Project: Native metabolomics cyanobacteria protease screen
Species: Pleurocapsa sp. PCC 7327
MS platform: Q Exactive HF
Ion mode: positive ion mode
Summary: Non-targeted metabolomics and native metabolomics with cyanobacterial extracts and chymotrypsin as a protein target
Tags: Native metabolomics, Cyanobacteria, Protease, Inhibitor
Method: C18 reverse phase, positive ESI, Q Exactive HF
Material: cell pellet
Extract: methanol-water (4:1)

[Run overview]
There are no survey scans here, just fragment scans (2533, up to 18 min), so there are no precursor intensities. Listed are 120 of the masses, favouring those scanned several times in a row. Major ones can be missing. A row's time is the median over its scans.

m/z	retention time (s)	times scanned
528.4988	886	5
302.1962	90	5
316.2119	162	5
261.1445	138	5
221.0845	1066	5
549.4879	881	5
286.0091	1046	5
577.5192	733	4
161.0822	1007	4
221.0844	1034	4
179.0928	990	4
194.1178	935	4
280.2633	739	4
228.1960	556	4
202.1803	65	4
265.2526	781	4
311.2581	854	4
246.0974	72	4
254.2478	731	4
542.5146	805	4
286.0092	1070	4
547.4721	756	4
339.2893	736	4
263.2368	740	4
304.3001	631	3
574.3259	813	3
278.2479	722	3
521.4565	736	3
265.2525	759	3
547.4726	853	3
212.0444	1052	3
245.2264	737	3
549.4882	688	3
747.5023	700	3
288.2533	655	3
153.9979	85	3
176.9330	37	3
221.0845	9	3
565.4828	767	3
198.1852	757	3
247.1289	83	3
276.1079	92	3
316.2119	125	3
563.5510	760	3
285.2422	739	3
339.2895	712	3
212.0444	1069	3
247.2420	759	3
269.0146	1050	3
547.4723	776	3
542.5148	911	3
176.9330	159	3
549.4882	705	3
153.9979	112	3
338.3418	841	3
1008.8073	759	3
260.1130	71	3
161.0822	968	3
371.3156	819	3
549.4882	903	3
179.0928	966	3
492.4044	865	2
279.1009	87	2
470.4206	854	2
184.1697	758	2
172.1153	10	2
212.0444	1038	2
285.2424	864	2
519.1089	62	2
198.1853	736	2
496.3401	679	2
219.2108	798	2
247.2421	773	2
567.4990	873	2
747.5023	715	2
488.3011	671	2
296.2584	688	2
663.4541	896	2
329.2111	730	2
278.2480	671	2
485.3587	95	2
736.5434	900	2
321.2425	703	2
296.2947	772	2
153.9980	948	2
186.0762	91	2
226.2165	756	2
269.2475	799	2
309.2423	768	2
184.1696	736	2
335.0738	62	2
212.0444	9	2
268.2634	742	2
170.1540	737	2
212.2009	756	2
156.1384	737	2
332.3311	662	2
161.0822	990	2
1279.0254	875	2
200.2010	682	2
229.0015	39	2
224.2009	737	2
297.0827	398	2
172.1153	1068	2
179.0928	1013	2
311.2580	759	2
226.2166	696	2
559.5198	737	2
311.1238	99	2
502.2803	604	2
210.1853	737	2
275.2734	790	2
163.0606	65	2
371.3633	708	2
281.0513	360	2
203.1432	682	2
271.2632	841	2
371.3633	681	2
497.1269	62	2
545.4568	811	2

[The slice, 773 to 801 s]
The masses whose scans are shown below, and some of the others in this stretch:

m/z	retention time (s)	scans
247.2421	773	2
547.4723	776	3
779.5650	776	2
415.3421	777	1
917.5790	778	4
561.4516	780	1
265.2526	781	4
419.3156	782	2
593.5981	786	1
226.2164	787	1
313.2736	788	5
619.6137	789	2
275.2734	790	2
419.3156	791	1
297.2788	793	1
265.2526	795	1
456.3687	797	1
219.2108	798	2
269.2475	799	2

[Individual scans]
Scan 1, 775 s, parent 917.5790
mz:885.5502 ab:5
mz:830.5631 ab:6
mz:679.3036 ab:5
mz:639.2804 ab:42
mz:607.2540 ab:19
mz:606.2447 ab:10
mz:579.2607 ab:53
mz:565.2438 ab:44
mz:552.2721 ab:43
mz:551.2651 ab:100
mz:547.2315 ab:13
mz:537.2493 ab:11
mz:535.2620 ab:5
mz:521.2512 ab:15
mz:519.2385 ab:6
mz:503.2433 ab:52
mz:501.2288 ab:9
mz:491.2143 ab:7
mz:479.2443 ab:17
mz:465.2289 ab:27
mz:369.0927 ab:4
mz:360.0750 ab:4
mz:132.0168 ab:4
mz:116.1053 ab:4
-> Best ion formula, uncertain: C56H77N4O7+.
Possible structures for C56H76N4O7 [M+H]+ (probability): C=Cc1c(C)c2cc3nc(c4c5nc(cc6[nH]c(cc1[nH]2)c(C)c6CC)C(C)=C5C(=O)OC4(OC)C(=O)OC)C(CCC(=O)OCC=C(C)CCCC(C)CCCC(C)CCCC(C)C)C3C: 0.27; C=Cc1c2[nH]c(c1C)C=C1N=C(C(=C(O)C(=O)OC)C3=NC(=CC4=NC(=C2)C(C)=C4CC)C(C)=C3C(=O)OC)C(CCC(=O)OCC=C(C)CCCC(C)CCCC(C)CCCC(C)C)C1C: 0.04; none of these: 0.69
Peaks: 579.2607 C34H35N4O5+; 552.2721 C30H38N3O7+; 551.2651 C30H37N3O7+•; 537.2493 C29H35N3O7+•; 535.2620 C34H35N2O4+; 491.2143 C35H27N2O+; 479.2443 C29H35O6+

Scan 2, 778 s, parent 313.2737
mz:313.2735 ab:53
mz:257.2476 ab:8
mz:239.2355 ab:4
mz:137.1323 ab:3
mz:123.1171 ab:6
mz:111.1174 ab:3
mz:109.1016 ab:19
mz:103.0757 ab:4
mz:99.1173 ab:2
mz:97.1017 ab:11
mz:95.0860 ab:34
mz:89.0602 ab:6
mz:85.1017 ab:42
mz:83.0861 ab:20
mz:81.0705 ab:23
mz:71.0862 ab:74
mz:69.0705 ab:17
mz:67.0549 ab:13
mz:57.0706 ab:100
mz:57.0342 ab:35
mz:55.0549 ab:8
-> Probably MG 16:0, C19H38O4, as [M+H-H2O]+.
Peaks: 313.2735 precursor; 257.2476 C16H33O2+ loss of C3H4O; 123.1171 C9H15+; 109.1016 C8H13+; 97.1017 C7H13+; 95.0860 C7H11+; 85.1017 C6H13+; 83.0861 C6H11+; 81.0705 C6H9+; 71.0862 C5H11+; 69.0705 C5H9+; 67.0549 C5H7+; 57.0706 C4H9+; 57.0342 C3H5O+; 55.0549 C4H7+

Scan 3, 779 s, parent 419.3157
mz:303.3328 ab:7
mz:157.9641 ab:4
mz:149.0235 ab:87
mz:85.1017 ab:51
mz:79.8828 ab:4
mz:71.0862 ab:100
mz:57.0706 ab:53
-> Small ions: 149.0235 C8H5O3+, 85.1017 C6H13+, 71.0862 C5H11+. Often a marker: 149.0235 (phthalate); isomers are possible.

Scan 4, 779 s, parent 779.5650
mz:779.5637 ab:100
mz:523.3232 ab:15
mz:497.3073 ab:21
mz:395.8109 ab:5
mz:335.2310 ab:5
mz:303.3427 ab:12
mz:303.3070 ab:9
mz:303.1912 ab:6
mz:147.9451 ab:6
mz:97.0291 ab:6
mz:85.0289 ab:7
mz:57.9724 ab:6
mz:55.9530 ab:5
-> Small ions: 97.0291 C5H5O2+, 85.0289 C4H5O2+.

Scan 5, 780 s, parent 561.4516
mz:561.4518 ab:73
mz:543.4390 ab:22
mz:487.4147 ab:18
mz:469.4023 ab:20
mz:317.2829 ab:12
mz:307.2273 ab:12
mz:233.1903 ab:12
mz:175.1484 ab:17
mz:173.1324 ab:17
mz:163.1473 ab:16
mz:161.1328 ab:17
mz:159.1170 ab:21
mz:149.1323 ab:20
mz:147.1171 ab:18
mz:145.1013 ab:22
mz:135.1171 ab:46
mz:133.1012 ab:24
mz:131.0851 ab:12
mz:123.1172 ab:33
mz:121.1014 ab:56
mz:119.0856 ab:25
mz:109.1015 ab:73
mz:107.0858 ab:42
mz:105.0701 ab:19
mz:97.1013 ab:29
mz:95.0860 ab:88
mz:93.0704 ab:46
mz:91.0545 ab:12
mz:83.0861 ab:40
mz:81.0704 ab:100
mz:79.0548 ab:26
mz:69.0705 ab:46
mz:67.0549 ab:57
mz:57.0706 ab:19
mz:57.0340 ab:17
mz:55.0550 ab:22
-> Best ion formula, uncertain: C35H61O5+.
Peaks: 561.4518 precursor; 307.2273 C19H31O3+; 233.1903 C16H25O+; 175.1484 C13H19+; 173.1324 C13H17+; 161.1328 C12H17+; 159.1170 C12H15+; 149.1323 C11H17+; 147.1171 C11H15+; 145.1013 C11H13+; 135.1171 C10H15+; 133.1012 C10H13+; 131.0851 C10H11+; 123.1172 C9H15+; 121.1014 C9H13+; 119.0856 C9H11+; 109.1015 C8H13+; 107.0858 C8H11+; 105.0701 C8H9+; 97.1013 C7H13+; 95.0860 C7H11+; 93.0704 C7H9+; 91.0545 C7H7+; 83.0861 C6H11+; 81.0704 C6H9+; 79.0548 C6H7+; 69.0705 C5H9+; 67.0549 C5H7+; 57.0706 C4H9+; 57.0340 C3H5O+; 55.0550 C4H7+

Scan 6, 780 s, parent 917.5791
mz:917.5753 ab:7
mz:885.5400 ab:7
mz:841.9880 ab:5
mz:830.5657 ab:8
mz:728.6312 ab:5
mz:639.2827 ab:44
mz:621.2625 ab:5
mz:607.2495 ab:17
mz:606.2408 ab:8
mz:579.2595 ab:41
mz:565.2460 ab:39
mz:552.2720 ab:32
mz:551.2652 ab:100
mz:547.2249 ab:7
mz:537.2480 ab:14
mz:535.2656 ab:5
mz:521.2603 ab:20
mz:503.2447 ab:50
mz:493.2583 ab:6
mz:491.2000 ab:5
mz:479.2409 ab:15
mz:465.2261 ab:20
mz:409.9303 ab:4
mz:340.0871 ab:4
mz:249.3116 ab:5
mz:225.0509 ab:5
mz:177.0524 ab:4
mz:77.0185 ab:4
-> Best ion formula, uncertain: C56H77N4O7+.
Possible structures for C56H76N4O7 [M+H]+ (probability): C=Cc1c(C)c2cc3nc(c4c5nc(cc6[nH]c(cc1[nH]2)c(C)c6CC)C(C)=C5C(=O)OC4(OC)C(=O)OC)C(CCC(=O)OCC=C(C)CCCC(C)CCCC(C)CCCC(C)C)C3C: 0.27; C=Cc1c2[nH]c(c1C)C=C1N=C(C(=C(O)C(=O)OC)C3=NC(=CC4=NC(=C2)C(C)=C4CC)C(C)=C3C(=O)OC)C(CCC(=O)OCC=C(C)CCCC(C)CCCC(C)CCCC(C)C)C1C: 0.04; none of these: 0.69
Peaks: 917.5753 precursor; 639.2827 C36H39N4O7+; 621.2625 C37H37N2O7+; 565.2460 C33H33N4O5+; 552.2720 C30H38N3O7+; 551.2652 C30H37N3O7+•; 547.2249 C34H31N2O5+; 537.2480 C29H35N3O7+•; 465.2261 C26H31N3O5+•; 225.0509 C9H9N2O5+

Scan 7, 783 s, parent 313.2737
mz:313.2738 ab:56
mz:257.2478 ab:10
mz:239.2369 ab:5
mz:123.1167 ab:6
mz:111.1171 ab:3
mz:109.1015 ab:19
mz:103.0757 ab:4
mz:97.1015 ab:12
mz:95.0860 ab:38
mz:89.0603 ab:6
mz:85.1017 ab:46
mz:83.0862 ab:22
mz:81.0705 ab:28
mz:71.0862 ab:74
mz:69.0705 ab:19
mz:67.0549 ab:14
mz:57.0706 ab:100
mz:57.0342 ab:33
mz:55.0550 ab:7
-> Probably MG 16:0, C19H38O4, as [M+H-H2O]+.
Peaks: 313.2738 precursor; 257.2478 C16H33O2+ loss of C3H4O; 239.2369 C16H31O+ loss of C3H6O2; 123.1167 C9H15+; 109.1015 C8H13+; 97.1015 C7H13+; 95.0860 C7H11+; 85.1017 C6H13+; 83.0862 C6H11+; 81.0705 C6H9+; 71.0862 C5H11+; 69.0705 C5H9+; 67.0549 C5H7+; 57.0706 C4H9+; 57.0342 C3H5O+; 55.0550 C4H7+

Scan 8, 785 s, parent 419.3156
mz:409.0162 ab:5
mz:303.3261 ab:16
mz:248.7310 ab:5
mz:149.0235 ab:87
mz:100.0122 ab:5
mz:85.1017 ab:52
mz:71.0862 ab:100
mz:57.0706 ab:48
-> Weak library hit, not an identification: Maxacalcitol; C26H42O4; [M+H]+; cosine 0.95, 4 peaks. Ranked ion formulas (unconfirmed): C26H43O4+, score 0.82. If right, neutral C26H42O4, [M+H]+. Under C26H43O4+: peaks explained: 149.0235 C8H5O3+, 85.1017 C6H13+, 71.0862 C5H11+, 57.0706 C4H9+.

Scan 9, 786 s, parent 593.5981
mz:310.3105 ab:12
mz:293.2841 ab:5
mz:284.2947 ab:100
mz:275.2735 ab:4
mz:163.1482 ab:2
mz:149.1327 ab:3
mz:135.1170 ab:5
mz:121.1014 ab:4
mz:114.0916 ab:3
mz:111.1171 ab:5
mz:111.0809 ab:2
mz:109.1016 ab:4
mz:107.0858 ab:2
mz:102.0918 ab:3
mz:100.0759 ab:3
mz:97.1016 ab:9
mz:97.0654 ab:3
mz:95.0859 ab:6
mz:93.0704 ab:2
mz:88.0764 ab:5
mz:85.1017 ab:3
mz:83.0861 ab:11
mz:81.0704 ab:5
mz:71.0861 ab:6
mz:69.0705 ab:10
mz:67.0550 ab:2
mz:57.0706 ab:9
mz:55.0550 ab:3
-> Best ion formula, uncertain: C38H77N2O2+.

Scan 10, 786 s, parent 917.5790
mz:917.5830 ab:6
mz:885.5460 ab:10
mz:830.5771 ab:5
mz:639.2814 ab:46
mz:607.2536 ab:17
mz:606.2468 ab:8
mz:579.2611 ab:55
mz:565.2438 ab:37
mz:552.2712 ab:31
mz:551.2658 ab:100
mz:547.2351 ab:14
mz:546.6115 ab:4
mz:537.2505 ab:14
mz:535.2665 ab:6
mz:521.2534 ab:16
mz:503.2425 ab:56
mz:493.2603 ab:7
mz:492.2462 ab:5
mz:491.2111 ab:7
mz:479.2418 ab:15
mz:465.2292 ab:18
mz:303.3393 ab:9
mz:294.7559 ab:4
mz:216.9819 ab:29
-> Best ion formula, uncertain: C56H77N4O7+.
Possible structures for C56H76N4O7 [M+H]+ (probability): C=Cc1c(C)c2cc3nc(c4c5nc(cc6[nH]c(cc1[nH]2)c(C)c6CC)C(C)=C5C(=O)OC4(OC)C(=O)OC)C(CCC(=O)OCC=C(C)CCCC(C)CCCC(C)CCCC(C)C)C3C: 0.27; C=Cc1c2[nH]c(c1C)C=C1N=C(C(=C(O)C(=O)OC)C3=NC(=CC4=NC(=C2)C(C)=C4CC)C(C)=C3C(=O)OC)C(CCC(=O)OCC=C(C)CCCC(C)CCCC(C)CCCC(C)C)C1C: 0.04; none of these: 0.69
Peaks: 917.5830 precursor; 830.5771 C55H76NO5+ loss of CHN3O2; 579.2611 C34H35N4O5+; 551.2658 C33H35N4O4+; 547.2351 C33H31N4O4+; 537.2505 C32H33N4O4+; 521.2534 C29H35N3O6+•; 503.2425 C29H33N3O5+•; 479.2418 C27H33N3O5+•

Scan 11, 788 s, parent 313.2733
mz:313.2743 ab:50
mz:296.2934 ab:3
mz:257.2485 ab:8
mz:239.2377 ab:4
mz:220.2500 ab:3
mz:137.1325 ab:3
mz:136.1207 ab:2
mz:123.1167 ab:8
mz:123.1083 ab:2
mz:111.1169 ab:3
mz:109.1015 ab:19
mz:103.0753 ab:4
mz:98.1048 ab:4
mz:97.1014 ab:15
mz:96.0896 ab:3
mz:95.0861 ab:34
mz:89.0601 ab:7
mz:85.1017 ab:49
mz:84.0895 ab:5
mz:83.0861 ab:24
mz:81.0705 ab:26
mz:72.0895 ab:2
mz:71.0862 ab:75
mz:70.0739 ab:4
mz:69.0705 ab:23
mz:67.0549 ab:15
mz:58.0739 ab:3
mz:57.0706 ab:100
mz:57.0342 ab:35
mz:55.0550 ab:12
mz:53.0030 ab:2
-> Tentatively the lipid MG 16:0 (C19H38O4, [M+H-H2O]+).
Peaks: 313.2743 precursor; 257.2485 C16H33O2+ loss of C3H4O; 239.2377 C16H31O+ loss of C3H6O2; 123.1167 C9H15+; 109.1015 C8H13+; 103.0753 C5H11O2+; 97.1014 C7H13+; 95.0861 C7H11+; 85.1017 C6H13+; 83.0861 C6H11+; 81.0705 C6H9+; 71.0862 C5H11+; 69.0705 C5H9+; 67.0549 C5H7+; 57.0706 C4H9+; 57.0342 C3H5O+; 55.0550 C4H7+

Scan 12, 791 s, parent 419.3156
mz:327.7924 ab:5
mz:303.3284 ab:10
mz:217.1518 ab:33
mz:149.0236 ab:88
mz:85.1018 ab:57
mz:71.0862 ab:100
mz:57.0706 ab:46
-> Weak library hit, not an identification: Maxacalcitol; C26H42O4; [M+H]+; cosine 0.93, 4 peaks. Ranked ion formulas (unconfirmed): C26H43O4+, score 0.77. If right, neutral C26H42O4, [M+H]+. Under C26H43O4+: assigned product ions: 149.0236 C8H5O3+, 85.1018 C6H13+, 71.0862 C5H11+, 57.0706 C4H9+.

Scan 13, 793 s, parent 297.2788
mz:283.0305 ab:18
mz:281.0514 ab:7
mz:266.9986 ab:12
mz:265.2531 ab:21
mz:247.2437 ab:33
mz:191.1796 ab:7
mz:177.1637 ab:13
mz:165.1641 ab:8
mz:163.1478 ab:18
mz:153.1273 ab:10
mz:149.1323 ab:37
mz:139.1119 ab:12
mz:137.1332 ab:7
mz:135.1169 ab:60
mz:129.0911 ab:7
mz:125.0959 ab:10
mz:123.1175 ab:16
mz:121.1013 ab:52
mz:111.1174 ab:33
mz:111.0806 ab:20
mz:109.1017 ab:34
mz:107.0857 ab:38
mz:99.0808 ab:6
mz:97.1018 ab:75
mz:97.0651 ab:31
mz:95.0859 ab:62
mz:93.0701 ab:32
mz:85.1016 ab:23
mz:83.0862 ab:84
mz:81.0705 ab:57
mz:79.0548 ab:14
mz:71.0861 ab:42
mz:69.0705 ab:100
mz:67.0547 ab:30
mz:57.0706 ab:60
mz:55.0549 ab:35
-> Tentatively the lipid FA 18:1 methyl ester (C19H36O2, [M+H]+).
Peaks: 265.2531 C18H33O+ loss of CH4O; 247.2437 C18H31+; 165.1641 C12H21+; 163.1478 C12H19+; 153.1273 C10H17O+; 149.1323 C11H17+; 139.1119 C9H15O+; 137.1332 C10H17+; 135.1169 C10H15+; 129.0911 C7H13O2+; 125.0959 C8H13O+; 123.1175 C9H15+; 121.1013 C9H13+; 111.1174 C8H15+; 111.0806 C7H11O+; 109.1017 C8H13+; 107.0857 C8H11+; 99.0808 C6H11O+; 97.1018 C7H13+; 97.0651 C6H9O+; 95.0859 C7H11+; 93.0701 C7H9+; 85.1016 C6H13+; 83.0862 C6H11+; 81.0705 C6H9+; 79.0548 C6H7+; 71.0861 C5H11+; 69.0705 C5H9+; 67.0547 C5H7+; 57.0706 C4H9+; 55.0549 C4H7+

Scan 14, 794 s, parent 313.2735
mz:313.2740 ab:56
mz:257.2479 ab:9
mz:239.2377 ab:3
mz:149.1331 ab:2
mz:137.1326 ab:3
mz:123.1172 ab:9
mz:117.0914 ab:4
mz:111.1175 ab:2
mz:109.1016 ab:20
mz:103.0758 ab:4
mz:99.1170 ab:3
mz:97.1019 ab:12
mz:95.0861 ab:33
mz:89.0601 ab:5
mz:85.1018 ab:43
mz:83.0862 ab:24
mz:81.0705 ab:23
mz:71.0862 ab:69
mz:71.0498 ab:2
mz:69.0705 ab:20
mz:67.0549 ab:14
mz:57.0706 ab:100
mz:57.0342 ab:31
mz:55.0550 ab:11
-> Probably MG 16:0, C19H38O4, as [M+H-H2O]+.
Peaks: 313.2740 precursor; 257.2479 C16H33O2+ loss of C3H4O; 123.1172 C9H15+; 109.1016 C8H13+; 103.0758 C5H11O2+; 97.1019 C7H13+; 95.0861 C7H11+; 85.1018 C6H13+; 83.0862 C6H11+; 81.0705 C6H9+; 71.0862 C5H11+; 69.0705 C5H9+; 67.0549 C5H7+; 57.0706 C4H9+; 57.0342 C3H5O+; 55.0550 C4H7+

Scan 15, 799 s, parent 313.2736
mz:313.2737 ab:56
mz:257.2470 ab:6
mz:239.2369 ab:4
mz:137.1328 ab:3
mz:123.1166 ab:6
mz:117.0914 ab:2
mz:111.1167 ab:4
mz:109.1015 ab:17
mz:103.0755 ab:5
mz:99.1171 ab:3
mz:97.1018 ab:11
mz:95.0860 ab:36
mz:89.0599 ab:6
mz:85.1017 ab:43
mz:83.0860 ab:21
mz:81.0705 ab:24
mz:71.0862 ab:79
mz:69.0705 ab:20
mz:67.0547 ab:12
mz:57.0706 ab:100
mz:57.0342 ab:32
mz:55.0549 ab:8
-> Probably MG 16:0, C19H38O4, as [M+H-H2O]+.
Peaks: 313.2737 precursor; 123.1166 C9H15+; 109.1015 C8H13+; 103.0755 C5H11O2+; 97.1018 C7H13+; 95.0860 C7H11+; 85.1017 C6H13+; 83.0860 C6H11+; 81.0705 C6H9+; 71.0862 C5H11+; 69.0705 C5H9+; 67.0547 C5H7+; 57.0706 C4H9+; 57.0342 C3H5O+; 55.0549 C4H7+

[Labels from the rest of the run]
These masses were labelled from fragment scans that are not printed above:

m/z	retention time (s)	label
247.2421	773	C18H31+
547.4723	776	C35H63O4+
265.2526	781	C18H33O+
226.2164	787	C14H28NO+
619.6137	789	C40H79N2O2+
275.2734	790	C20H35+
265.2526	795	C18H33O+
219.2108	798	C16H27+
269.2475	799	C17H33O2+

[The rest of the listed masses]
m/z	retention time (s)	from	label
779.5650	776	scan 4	unknown
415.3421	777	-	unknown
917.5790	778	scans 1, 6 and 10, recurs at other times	tentatively C56H77N4O7+ (perhaps background, or a peak's tail)
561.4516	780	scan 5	tentatively C35H61O5+
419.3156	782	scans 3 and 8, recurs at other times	unknown (perhaps background, or a peak's tail)
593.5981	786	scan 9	tentatively C38H77N2O2+
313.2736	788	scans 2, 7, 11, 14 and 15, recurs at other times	likely MG 16:0, C19H38O4 [M+H-H2O]+ (perhaps background, or a peak's tail)
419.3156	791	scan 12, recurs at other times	unknown (perhaps background, or a peak's tail)
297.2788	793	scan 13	tentatively FA 18:1 methyl ester, C19H36O2 [M+H]+
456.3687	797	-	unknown